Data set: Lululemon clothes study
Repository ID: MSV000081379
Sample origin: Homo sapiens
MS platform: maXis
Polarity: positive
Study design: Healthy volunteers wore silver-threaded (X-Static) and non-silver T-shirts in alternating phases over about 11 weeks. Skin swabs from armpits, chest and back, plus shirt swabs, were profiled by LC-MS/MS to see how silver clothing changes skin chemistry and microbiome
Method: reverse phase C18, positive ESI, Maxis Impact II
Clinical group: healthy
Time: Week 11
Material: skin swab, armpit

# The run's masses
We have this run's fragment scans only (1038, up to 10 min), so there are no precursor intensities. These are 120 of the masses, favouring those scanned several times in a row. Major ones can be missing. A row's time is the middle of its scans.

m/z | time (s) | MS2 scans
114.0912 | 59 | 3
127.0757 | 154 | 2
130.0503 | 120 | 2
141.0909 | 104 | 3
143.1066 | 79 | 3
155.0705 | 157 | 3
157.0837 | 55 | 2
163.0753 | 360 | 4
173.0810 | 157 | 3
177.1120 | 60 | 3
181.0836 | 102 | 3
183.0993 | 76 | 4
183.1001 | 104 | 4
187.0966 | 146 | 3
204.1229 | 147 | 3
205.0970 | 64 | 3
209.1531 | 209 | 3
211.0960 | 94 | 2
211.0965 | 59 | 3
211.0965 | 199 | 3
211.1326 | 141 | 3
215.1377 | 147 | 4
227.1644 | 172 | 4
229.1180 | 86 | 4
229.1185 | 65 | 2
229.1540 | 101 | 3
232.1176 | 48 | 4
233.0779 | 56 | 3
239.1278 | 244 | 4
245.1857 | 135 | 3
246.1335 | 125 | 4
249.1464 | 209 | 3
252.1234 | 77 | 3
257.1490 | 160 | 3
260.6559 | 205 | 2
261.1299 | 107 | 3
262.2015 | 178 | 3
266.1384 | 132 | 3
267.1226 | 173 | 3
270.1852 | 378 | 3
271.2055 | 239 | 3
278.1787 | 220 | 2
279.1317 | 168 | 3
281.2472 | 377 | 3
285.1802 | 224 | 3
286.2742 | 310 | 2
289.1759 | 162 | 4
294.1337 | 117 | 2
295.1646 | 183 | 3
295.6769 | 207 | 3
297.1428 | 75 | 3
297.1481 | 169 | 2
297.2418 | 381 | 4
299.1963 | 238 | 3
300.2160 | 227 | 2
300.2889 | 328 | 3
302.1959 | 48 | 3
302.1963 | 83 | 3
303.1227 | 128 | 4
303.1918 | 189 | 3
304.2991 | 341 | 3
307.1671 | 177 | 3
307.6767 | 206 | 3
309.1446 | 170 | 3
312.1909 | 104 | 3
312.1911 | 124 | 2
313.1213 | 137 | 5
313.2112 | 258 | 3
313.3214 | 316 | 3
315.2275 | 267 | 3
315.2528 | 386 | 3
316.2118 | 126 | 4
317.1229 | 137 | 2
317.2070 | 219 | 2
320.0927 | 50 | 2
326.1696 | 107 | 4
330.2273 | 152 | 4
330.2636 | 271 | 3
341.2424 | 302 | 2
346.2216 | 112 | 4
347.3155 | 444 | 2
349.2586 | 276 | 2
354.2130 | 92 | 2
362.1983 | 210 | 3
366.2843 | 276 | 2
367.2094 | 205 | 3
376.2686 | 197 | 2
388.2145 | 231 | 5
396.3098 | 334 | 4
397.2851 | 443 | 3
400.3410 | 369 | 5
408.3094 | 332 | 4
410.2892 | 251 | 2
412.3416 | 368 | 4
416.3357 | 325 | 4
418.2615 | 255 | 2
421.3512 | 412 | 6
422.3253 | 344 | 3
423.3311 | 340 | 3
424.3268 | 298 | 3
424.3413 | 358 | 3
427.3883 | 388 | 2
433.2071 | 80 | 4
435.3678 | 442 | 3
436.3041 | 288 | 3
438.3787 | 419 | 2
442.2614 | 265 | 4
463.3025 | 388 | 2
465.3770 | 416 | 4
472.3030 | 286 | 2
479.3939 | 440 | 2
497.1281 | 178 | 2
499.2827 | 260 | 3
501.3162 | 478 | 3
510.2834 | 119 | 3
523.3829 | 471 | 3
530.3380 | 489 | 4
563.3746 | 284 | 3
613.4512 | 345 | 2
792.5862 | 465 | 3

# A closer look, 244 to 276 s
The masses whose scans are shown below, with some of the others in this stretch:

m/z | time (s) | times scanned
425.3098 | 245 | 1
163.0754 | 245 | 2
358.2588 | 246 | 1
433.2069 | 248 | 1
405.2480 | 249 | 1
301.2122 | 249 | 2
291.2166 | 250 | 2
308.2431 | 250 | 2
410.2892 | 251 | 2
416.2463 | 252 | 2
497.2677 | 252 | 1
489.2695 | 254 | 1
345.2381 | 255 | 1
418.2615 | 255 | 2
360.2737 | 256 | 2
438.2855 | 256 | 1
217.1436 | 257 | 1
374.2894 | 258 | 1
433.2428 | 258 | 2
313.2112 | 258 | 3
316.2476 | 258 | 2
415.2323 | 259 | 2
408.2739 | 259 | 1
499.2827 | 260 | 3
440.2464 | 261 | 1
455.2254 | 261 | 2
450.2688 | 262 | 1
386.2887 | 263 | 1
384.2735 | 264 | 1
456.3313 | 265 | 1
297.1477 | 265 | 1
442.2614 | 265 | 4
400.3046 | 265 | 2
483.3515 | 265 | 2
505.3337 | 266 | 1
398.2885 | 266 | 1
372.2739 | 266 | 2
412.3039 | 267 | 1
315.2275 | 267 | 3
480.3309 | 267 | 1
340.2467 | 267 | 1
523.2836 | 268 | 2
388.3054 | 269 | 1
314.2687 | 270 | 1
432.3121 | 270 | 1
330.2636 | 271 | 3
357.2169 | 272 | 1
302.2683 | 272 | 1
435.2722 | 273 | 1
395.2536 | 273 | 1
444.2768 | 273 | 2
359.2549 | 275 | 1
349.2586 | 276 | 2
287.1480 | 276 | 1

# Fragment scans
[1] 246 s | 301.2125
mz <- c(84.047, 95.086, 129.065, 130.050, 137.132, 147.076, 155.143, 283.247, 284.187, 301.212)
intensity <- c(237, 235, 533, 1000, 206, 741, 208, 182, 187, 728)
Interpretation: Ion C15H29N2O4+, likely [M+H]+ of C15H28N2O4; structure open. Class: Carboxylic acids and derivatives.
Fragment ions:
301.212 C15H29N2O4+ precursor
284.187 C15H26NO4+
155.143 C10H19O+
147.076 C5H11N2O3+
137.132 C10H17+
130.050 C5H8NO3+
129.065 C5H9N2O2+
95.086 C7H11+

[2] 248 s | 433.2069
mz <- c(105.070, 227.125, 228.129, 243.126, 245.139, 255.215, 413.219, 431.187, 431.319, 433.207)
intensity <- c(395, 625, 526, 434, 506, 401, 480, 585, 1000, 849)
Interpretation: Ion formula probably C20H33O10+. This scan alone may not settle the call. Much of the strong signal is not assigned to this ion.

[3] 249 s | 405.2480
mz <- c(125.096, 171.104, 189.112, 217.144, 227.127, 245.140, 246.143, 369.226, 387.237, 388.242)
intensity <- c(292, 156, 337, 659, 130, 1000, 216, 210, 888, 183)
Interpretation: Ion formula probably C20H37O8+.
Fragment ions:
387.237 C20H35O7+
369.226 C20H33O6+
245.140 C12H21O5+
227.127 C12H19O4+
217.144 C11H21O4+
189.112 C9H17O4+
125.096 C8H13O+

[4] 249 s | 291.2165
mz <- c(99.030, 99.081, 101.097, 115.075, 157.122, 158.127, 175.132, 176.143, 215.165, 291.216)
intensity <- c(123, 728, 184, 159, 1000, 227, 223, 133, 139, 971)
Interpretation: Ion formula probably C15H31O5+.
Fragment ions:
291.216 C15H31O5+ precursor
215.165 C12H23O3+
175.132 C9H19O3+
157.122 C9H17O2+
115.075 C6H11O2+
101.097 C6H13O+
99.081 C6H11O+
Structure candidates for C15H30O5 [M+H]+, most likely first:
C=CCOCC(CC)(CO)COCC(CC)(CO)CO 30%
2-[2-[2-(2-prop-2-enoxypropoxy)propoxy]propoxy]propan-1-ol, C=CCOC(C)COC(C)COC(C)COC(C)CO 4%
other 66%

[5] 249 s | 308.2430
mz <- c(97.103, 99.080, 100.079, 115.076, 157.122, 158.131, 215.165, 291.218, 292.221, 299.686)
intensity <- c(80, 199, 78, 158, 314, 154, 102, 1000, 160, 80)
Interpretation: Ion C15H34NO5+, likely [M+NH4]+ of C15H30O5; structure open. This scan alone may not settle the call.
Fragment ions:
291.218 C15H31O5+
215.165 C12H23O3+
157.122 C9H17O2+
115.076 C6H11O2+
99.080 C6H11O+
Structure candidates for C15H30O5 [M+NH4]+, most likely first:
C=CCOCC(C)OCC(C)OCC(C)OCC(C)O 13%
other 87%

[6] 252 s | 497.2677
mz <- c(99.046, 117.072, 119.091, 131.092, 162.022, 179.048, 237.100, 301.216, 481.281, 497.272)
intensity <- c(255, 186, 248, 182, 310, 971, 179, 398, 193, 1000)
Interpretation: [M+H]+ of C25H40N2O6S; a weak lead is LTD4, CCCCCC=CCC=CC=CC=CC(SCC(N)C(=O)NCC(=O)O)C(O)CCCC(=O)O or something close to it. Class: Carboxylic acids and derivatives.
Fragment ions:
497.272 C25H41N2O6S+ precursor
162.022 C5H8NO3S+
119.091 C6H15S+
117.072 C6H13S+
99.046 C5H7O2+

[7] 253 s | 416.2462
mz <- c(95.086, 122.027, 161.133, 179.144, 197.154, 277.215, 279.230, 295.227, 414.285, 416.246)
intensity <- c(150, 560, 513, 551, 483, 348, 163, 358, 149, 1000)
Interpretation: Ion formula probably C21H38NO5S+.
Fragment ions:
416.246 C21H38NO5S+ precursor
295.227 C18H31O3+
279.230 C18H31O2+
277.215 C18H29O2+
197.154 C12H21O2+
179.144 C12H19O+
161.133 C12H17+
122.027 C3H8NO2S+
95.086 C7H11+

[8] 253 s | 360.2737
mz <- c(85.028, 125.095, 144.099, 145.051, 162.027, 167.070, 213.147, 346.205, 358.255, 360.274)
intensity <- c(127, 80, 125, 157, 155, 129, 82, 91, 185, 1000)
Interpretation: Ion formula probably C19H38NO5+. This scan alone may not settle the call.

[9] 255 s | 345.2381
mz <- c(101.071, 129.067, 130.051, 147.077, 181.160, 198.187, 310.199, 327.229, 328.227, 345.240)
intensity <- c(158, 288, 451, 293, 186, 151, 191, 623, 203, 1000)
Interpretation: Ion C17H33N2O5+, likely [M+H]+ of C17H32N2O5; structure open.
Fragment ions:
345.240 C17H33N2O5+ precursor
327.229 C17H31N2O4+
310.199 C17H28NO4+
198.187 C12H24NO+
181.160 C12H21O+
147.077 C5H11N2O3+
130.051 C5H8NO3+
129.067 C5H9N2O2+
101.071 C4H9N2O+
Structure candidates for C17H32N2O5 [M+H]+, most likely first:
3-hydroxylauroyl glutamine, CCCCCCCCCC(O)CC(=O)NC(CCC(N)=O)C(=O)O (in silico) 13%
other 87%

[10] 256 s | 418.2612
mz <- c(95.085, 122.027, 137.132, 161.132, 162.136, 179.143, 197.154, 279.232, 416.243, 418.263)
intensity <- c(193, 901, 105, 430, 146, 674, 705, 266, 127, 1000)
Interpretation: Ion C21H40NO5S+, likely [M+H]+ of C21H39NO5S; structure open.
Fragment ions:
418.263 C21H40NO5S+ precursor
279.232 C18H31O2+
197.154 C12H21O2+
179.143 C12H19O+
161.132 C12H17+
137.132 C10H17+
122.027 C3H8NO2S+
95.085 C7H11+

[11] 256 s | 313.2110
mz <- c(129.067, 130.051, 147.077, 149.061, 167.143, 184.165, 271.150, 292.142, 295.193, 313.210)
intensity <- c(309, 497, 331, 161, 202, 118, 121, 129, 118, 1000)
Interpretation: Ion C16H29N2O4+, likely [M+H]+ of C16H28N2O4; structure open.
Fragment ions:
313.210 C16H29N2O4+ precursor
167.143 C11H19O+
149.061 C9H9O2+
147.077 C5H11N2O3+
130.051 C5H8NO3+
129.067 C5H9N2O2+

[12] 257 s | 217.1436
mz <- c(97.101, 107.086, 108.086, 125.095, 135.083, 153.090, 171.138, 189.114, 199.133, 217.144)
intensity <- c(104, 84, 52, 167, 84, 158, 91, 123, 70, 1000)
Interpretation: [M+H]+ of C11H20O4; best candidate, uncertain: azelaic acid monoethyl ester, CCOC(=O)CCCCCCCC(=O)O.
Fragment ions:
217.144 C11H21O4+ precursor
199.133 C11H19O3+
189.114 C9H17O4+
171.138 C10H19O2+
153.090 C9H13O2+
125.095 C8H13O+
107.086 C8H11+
97.101 C7H13+
Structure candidates for C11H20O4 [M+H]+, most likely first:
azelaic acid monoethyl ester, CCOC(=O)CCCCCCCC(=O)O 67%
other 33%

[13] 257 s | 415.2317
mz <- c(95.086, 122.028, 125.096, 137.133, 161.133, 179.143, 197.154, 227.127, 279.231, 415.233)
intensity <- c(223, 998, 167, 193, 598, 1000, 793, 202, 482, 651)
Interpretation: Ion formula C21H35O8+; adduct and structure open. This scan alone may not settle the call.
Fragment ions:
415.233 C21H35O8+ precursor
279.231 C18H31O2+
227.127 C12H19O4+
197.154 C12H21O2+
179.143 C12H19O+
161.133 C12H17+
137.133 C10H17+
125.096 C8H13O+
95.086 C7H11+

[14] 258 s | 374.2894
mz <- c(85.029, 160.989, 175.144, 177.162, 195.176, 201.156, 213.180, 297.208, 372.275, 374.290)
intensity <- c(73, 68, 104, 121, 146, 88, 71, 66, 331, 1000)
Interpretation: Fragments with one fitting formula: 85.029 C4H5O2+.

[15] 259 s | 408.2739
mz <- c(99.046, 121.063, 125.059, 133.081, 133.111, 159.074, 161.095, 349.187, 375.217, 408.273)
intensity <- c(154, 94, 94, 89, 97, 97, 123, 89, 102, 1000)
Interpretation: Ion formula probably C23H38NO5+. This scan alone may not settle the call.
Fragment ions:
408.273 C23H38NO5+ precursor
161.095 C11H13O+
125.059 C7H9O2+
121.063 C8H9O+
99.046 C5H7O2+

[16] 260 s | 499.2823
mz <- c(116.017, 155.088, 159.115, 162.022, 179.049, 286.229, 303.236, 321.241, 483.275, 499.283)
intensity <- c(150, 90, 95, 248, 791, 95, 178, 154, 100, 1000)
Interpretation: [M+H]+ of C25H42N2O6S; probably Leukotriene D-3, CCCCCCCCC=CC=CC=CC(SCC(N)C(=O)NCC(=O)O)C(O)CCCC(=O)O or a near isomer.
Fragment ions:
499.283 C25H43N2O6S+ precursor
303.236 C17H35O2S+
162.022 C5H8NO3S+
159.115 C12H15+
155.088 C9H15S+
116.017 C4H6NOS+

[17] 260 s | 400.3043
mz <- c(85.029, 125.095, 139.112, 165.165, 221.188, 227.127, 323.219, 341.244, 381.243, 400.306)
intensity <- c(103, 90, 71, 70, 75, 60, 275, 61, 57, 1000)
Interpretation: Fragments with one fitting formula: 165.165 C12H21+, 85.029 C4H5O2+. Formula candidates: C22H42NO5+, score 0.42.

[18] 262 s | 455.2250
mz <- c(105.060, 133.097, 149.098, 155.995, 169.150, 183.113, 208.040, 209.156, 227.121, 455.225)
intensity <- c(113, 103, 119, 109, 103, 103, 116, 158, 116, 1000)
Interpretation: Ion formula probably C21H36NaO9+. Another ion of the same compound would help confirm this.

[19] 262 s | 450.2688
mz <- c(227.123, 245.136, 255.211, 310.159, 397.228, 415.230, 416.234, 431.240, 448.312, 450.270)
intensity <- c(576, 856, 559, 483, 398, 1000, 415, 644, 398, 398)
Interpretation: Ion formula C21H40NO9+; adduct and structure open. This scan alone may not settle the call.
Fragment ions:
450.270 C21H40NO9+ precursor
415.230 C21H35O8+
255.211 C19H27+
245.136 C12H21O5+

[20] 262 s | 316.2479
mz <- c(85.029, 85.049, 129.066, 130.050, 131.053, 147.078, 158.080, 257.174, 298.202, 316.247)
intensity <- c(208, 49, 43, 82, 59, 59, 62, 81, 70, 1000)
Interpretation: Lipid: CAR 10:0 (C17H33NO4, [M+H]+). The spectrum gives chain length, not branching or attachment site.
Fragment ions:
316.247 C17H34NO4+ precursor
257.174 C14H25O4+
158.080 C7H12NO3+
130.050 C5H8NO3+
85.029 C4H5O2+

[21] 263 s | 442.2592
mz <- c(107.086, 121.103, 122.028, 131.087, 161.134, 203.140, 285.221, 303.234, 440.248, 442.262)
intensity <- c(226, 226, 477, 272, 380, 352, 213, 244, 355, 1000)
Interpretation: Ion formula probably C23H40NO5S+. This scan alone may not settle the call.
Fragment ions:
442.262 C23H40NO5S+ precursor
285.221 C20H29O+
161.134 C12H17+
122.028 C3H8NO2S+
107.086 C8H11+

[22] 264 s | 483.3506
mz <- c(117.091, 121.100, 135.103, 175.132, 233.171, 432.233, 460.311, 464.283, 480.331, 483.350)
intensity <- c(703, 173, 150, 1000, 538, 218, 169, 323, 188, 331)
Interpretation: [M+H]+ of C24H50O9; best candidate, uncertain: PPG (8), CC(O)COC(C)COC(C)COC(C)COC(C)COC(C)COC(C)COC(C)CO.

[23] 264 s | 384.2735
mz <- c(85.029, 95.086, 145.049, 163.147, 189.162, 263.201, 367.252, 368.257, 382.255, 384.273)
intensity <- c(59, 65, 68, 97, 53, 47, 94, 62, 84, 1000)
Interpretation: Ion formula probably C21H38NO5+.
Fragment ions:
384.273 C21H38NO5+ precursor
367.252 C21H35O5+
263.201 C17H27O2+
189.162 C14H21+
163.147 C12H19+
145.049 C6H9O4+
95.086 C7H11+
85.029 C4H5O2+

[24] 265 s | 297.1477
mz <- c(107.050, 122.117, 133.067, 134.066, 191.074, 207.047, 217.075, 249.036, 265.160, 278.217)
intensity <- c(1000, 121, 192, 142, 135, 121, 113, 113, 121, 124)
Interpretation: Ion formula probably C19H21O3+.

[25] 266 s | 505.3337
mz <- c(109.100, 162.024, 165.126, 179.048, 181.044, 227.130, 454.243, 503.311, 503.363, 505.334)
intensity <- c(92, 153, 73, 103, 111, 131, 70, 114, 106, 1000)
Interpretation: Appears at about the same time as scan 22, and together they fit one molecule, C24H50O9, as [M+H]+ there and [M+Na]+ here. The ion is then C24H50NaO9+.

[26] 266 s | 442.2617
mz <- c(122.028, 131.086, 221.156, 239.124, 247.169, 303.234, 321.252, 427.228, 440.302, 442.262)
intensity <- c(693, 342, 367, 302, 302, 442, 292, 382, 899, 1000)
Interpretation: Ion C23H40NO5S+, likely [M+H]+ of C23H39NO5S; structure open. This scan alone may not settle the call.
Fragment ions:
442.262 C23H40NO5S+ precursor
247.169 C16H23O2+
131.086 C10H11+
122.028 C3H8NO2S+

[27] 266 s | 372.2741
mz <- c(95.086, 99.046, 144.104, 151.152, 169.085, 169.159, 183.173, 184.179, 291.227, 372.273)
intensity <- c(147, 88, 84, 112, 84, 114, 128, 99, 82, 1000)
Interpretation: acylcarnitine; CAR 13:1;O; C20H37NO5; [M+H]+.
Fragment ions:
372.273 C20H38NO5+ precursor
183.173 C12H23O+
169.159 C11H21O+
169.085 C9H13O3+
99.046 C5H7O2+
95.086 C7H11+

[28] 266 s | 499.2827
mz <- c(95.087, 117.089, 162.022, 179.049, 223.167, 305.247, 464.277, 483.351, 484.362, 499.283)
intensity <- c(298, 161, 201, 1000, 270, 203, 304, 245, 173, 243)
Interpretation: Ion C25H43N2O6S+, likely [M+H]+ of C25H42N2O6S; structure open. Class: Carboxylic acids and derivatives. This scan alone may not settle the call.
Fragment ions:
499.283 C25H43N2O6S+ precursor
162.022 C5H8NO3S+
117.089 C6H13O2+
95.087 C7H11+
Structure candidates for C25H42N2O6S [M+H]+, most likely first:
Leukotriene D-3, CCCCCCCCC=CC=CC=CC(SCC(N)C(=O)NCC(=O)O)C(O)CCCC(=O)O 10%
CCCCCC(O)C(C=CCCC=CCC=CCCCC(=O)O)SCC(N)C(=O)NCC(=O)O (in silico) 6%
other 84%

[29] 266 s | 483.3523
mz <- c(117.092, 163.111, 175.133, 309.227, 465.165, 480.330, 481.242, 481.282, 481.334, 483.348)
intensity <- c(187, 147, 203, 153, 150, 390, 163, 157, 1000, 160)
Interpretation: Ion formula probably C24H51O9+. This scan alone may not settle the call.

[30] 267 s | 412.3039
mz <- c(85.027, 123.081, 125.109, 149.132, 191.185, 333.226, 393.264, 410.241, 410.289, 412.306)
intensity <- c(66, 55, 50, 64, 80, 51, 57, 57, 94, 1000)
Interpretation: Ion formula probably C23H42NO5+. This scan alone may not settle the call.

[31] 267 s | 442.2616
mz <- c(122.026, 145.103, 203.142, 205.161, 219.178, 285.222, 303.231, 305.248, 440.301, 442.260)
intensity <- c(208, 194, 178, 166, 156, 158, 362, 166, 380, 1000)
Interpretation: Ion C23H40NO5S+, likely [M+H]+ of C23H39NO5S; structure open. This scan alone may not settle the call.
Fragment ions:
442.260 C23H40NO5S+ precursor
303.231 C20H31O2+
219.178 C12H27OS+
203.142 C14H19O+

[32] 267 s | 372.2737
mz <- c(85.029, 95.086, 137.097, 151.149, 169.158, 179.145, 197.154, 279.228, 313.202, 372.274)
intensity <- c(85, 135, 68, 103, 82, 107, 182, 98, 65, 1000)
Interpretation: Losses from the precursor: C3H9N to 313.202. Fragments with one fitting formula: 151.149 C11H19+, 95.086 C7H11+, 85.029 C4H5O2+.

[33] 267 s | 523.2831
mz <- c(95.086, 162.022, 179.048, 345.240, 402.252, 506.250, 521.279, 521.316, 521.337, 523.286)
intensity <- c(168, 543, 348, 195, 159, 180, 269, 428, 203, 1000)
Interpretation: Ion formula probably C25H44N2NaO6S+. Another ion of the same compound would help confirm this.
Fragment ions:
523.286 C25H44N2NaO6S+ precursor
506.250 C25H41NNaO6S+
162.022 C5H8NO3S+
95.086 C7H11+

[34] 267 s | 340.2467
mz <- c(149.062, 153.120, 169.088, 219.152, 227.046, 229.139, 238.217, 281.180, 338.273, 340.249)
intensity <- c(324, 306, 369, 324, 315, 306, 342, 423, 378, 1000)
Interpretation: Ion formula probably C19H34NO4+. This scan alone may not settle the call. Much of the strong signal is not assigned to this ion.

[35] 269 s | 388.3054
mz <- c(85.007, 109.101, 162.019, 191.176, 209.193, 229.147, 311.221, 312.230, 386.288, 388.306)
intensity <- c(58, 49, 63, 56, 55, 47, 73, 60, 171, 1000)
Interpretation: Ion formula C21H42NO5+; adduct and structure open. This scan alone may not settle the call.

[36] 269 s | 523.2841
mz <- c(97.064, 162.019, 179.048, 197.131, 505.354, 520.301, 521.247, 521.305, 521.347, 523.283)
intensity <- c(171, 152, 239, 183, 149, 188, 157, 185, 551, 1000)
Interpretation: Ion formula probably C25H44N2NaO6S+. Another ion of the same compound would help confirm this.

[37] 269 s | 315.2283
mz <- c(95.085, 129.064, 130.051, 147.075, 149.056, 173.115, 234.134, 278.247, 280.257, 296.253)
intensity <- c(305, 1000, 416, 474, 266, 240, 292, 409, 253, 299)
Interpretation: Ion formula C16H31N2O4+; adduct and structure open. This scan alone may not settle the call.

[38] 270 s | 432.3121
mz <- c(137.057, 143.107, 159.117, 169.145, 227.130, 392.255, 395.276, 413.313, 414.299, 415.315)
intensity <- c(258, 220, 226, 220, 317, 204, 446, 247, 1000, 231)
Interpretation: Ion formula probably C26H42NO4+.

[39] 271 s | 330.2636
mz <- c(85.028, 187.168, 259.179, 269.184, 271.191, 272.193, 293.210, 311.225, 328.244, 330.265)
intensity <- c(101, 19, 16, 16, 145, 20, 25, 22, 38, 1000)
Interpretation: Level 3: CAR 11:0 | C18H35NO4 | [M+H]+.
Fragment ions:
330.265 C18H36NO4+ precursor
271.191 C15H27O4+
187.168 C11H23O2+
85.028 C4H5O2+

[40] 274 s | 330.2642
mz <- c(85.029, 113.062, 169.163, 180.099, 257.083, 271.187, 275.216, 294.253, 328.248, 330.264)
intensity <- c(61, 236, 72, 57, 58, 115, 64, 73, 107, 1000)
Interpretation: Ion formula probably C18H36NO4+. This scan alone may not settle the call.

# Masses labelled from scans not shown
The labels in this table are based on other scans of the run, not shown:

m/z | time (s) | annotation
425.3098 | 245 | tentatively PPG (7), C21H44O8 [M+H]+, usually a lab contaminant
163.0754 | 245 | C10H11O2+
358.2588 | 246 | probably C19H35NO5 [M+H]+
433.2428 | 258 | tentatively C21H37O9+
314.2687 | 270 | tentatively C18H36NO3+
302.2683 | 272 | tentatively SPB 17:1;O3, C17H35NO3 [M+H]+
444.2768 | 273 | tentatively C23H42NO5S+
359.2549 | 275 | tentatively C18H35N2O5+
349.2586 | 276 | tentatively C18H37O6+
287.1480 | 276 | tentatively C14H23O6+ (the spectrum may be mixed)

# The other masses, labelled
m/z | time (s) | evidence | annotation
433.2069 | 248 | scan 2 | tentatively C20H33O10+ (the spectrum may be mixed)
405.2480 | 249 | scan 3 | tentatively C20H37O8+
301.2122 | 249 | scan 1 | probably C15H28N2O4 [M+H]+
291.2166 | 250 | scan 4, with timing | probably [M+H]+ of the molecule that gives 308.2431 (C15H30O5)
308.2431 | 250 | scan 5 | probably C15H30O5 [M+NH4]+
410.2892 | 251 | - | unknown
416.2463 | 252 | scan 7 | tentatively C21H38NO5S+
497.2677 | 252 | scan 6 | tentatively LTD4 or an isomer, C25H40N2O6S [M+H]+
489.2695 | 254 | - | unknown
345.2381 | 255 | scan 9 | probably C17H32N2O5 [M+H]+
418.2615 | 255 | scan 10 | probably C21H39NO5S [M+H]+
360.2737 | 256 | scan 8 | tentatively C19H38NO5+
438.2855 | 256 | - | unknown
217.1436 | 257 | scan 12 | tentatively azelaic acid monoethyl ester, C11H20O4 [M+H]+
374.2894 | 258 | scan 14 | unknown
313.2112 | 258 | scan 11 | probably C16H28N2O4 [M+H]+
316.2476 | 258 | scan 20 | CAR 10:0, C17H33NO4 [M+H]+
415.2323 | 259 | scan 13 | probably C21H35O8+
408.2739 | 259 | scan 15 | tentatively C23H38NO5+
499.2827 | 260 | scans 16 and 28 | likely Leukotriene D-3 or an isomer, C25H42N2O6S [M+H]+
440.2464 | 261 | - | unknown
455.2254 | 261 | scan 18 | tentatively C21H36NaO9+
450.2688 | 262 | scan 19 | probably C21H40NO9+
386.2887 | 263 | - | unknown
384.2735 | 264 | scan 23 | tentatively C21H38NO5+
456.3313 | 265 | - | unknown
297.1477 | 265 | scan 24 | tentatively C19H21O3+
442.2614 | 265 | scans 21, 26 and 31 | probably C23H39NO5S [M+H]+
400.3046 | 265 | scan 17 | unknown
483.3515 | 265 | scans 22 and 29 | tentatively PPG (8), C24H50O9 [M+H]+, usually a lab contaminant
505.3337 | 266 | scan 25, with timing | probably [M+Na]+ of the molecule that gives 483.3515 (tentatively PPG (8)), usually a lab contaminant
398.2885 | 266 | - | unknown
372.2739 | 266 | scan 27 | CAR 13:1;O, C20H37NO5 [M+H]+
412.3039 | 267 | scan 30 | tentatively C23H42NO5+
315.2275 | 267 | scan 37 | probably C16H31N2O4+
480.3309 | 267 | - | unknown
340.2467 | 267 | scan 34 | tentatively C19H34NO4+ (the spectrum may be mixed)
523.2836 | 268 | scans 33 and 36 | tentatively C25H44N2NaO6S+
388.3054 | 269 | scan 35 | probably C21H42NO5+
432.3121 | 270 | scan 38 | tentatively C26H42NO4+
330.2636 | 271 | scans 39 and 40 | CAR 11:0, C18H35NO4 [M+H]+
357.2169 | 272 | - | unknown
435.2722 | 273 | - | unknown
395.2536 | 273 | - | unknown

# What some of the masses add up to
- At 250 s, 2 masses probably come from one molecule, C15H30O5: 308.2431 [M+NH4]+ and 291.2166 [M+H]+.
- At 265 s, 2 masses probably come from one molecule, tentatively PPG (8) (C24H50O9), usually a lab contaminant: 483.3515 [M+H]+ and 505.3337 [M+Na]+.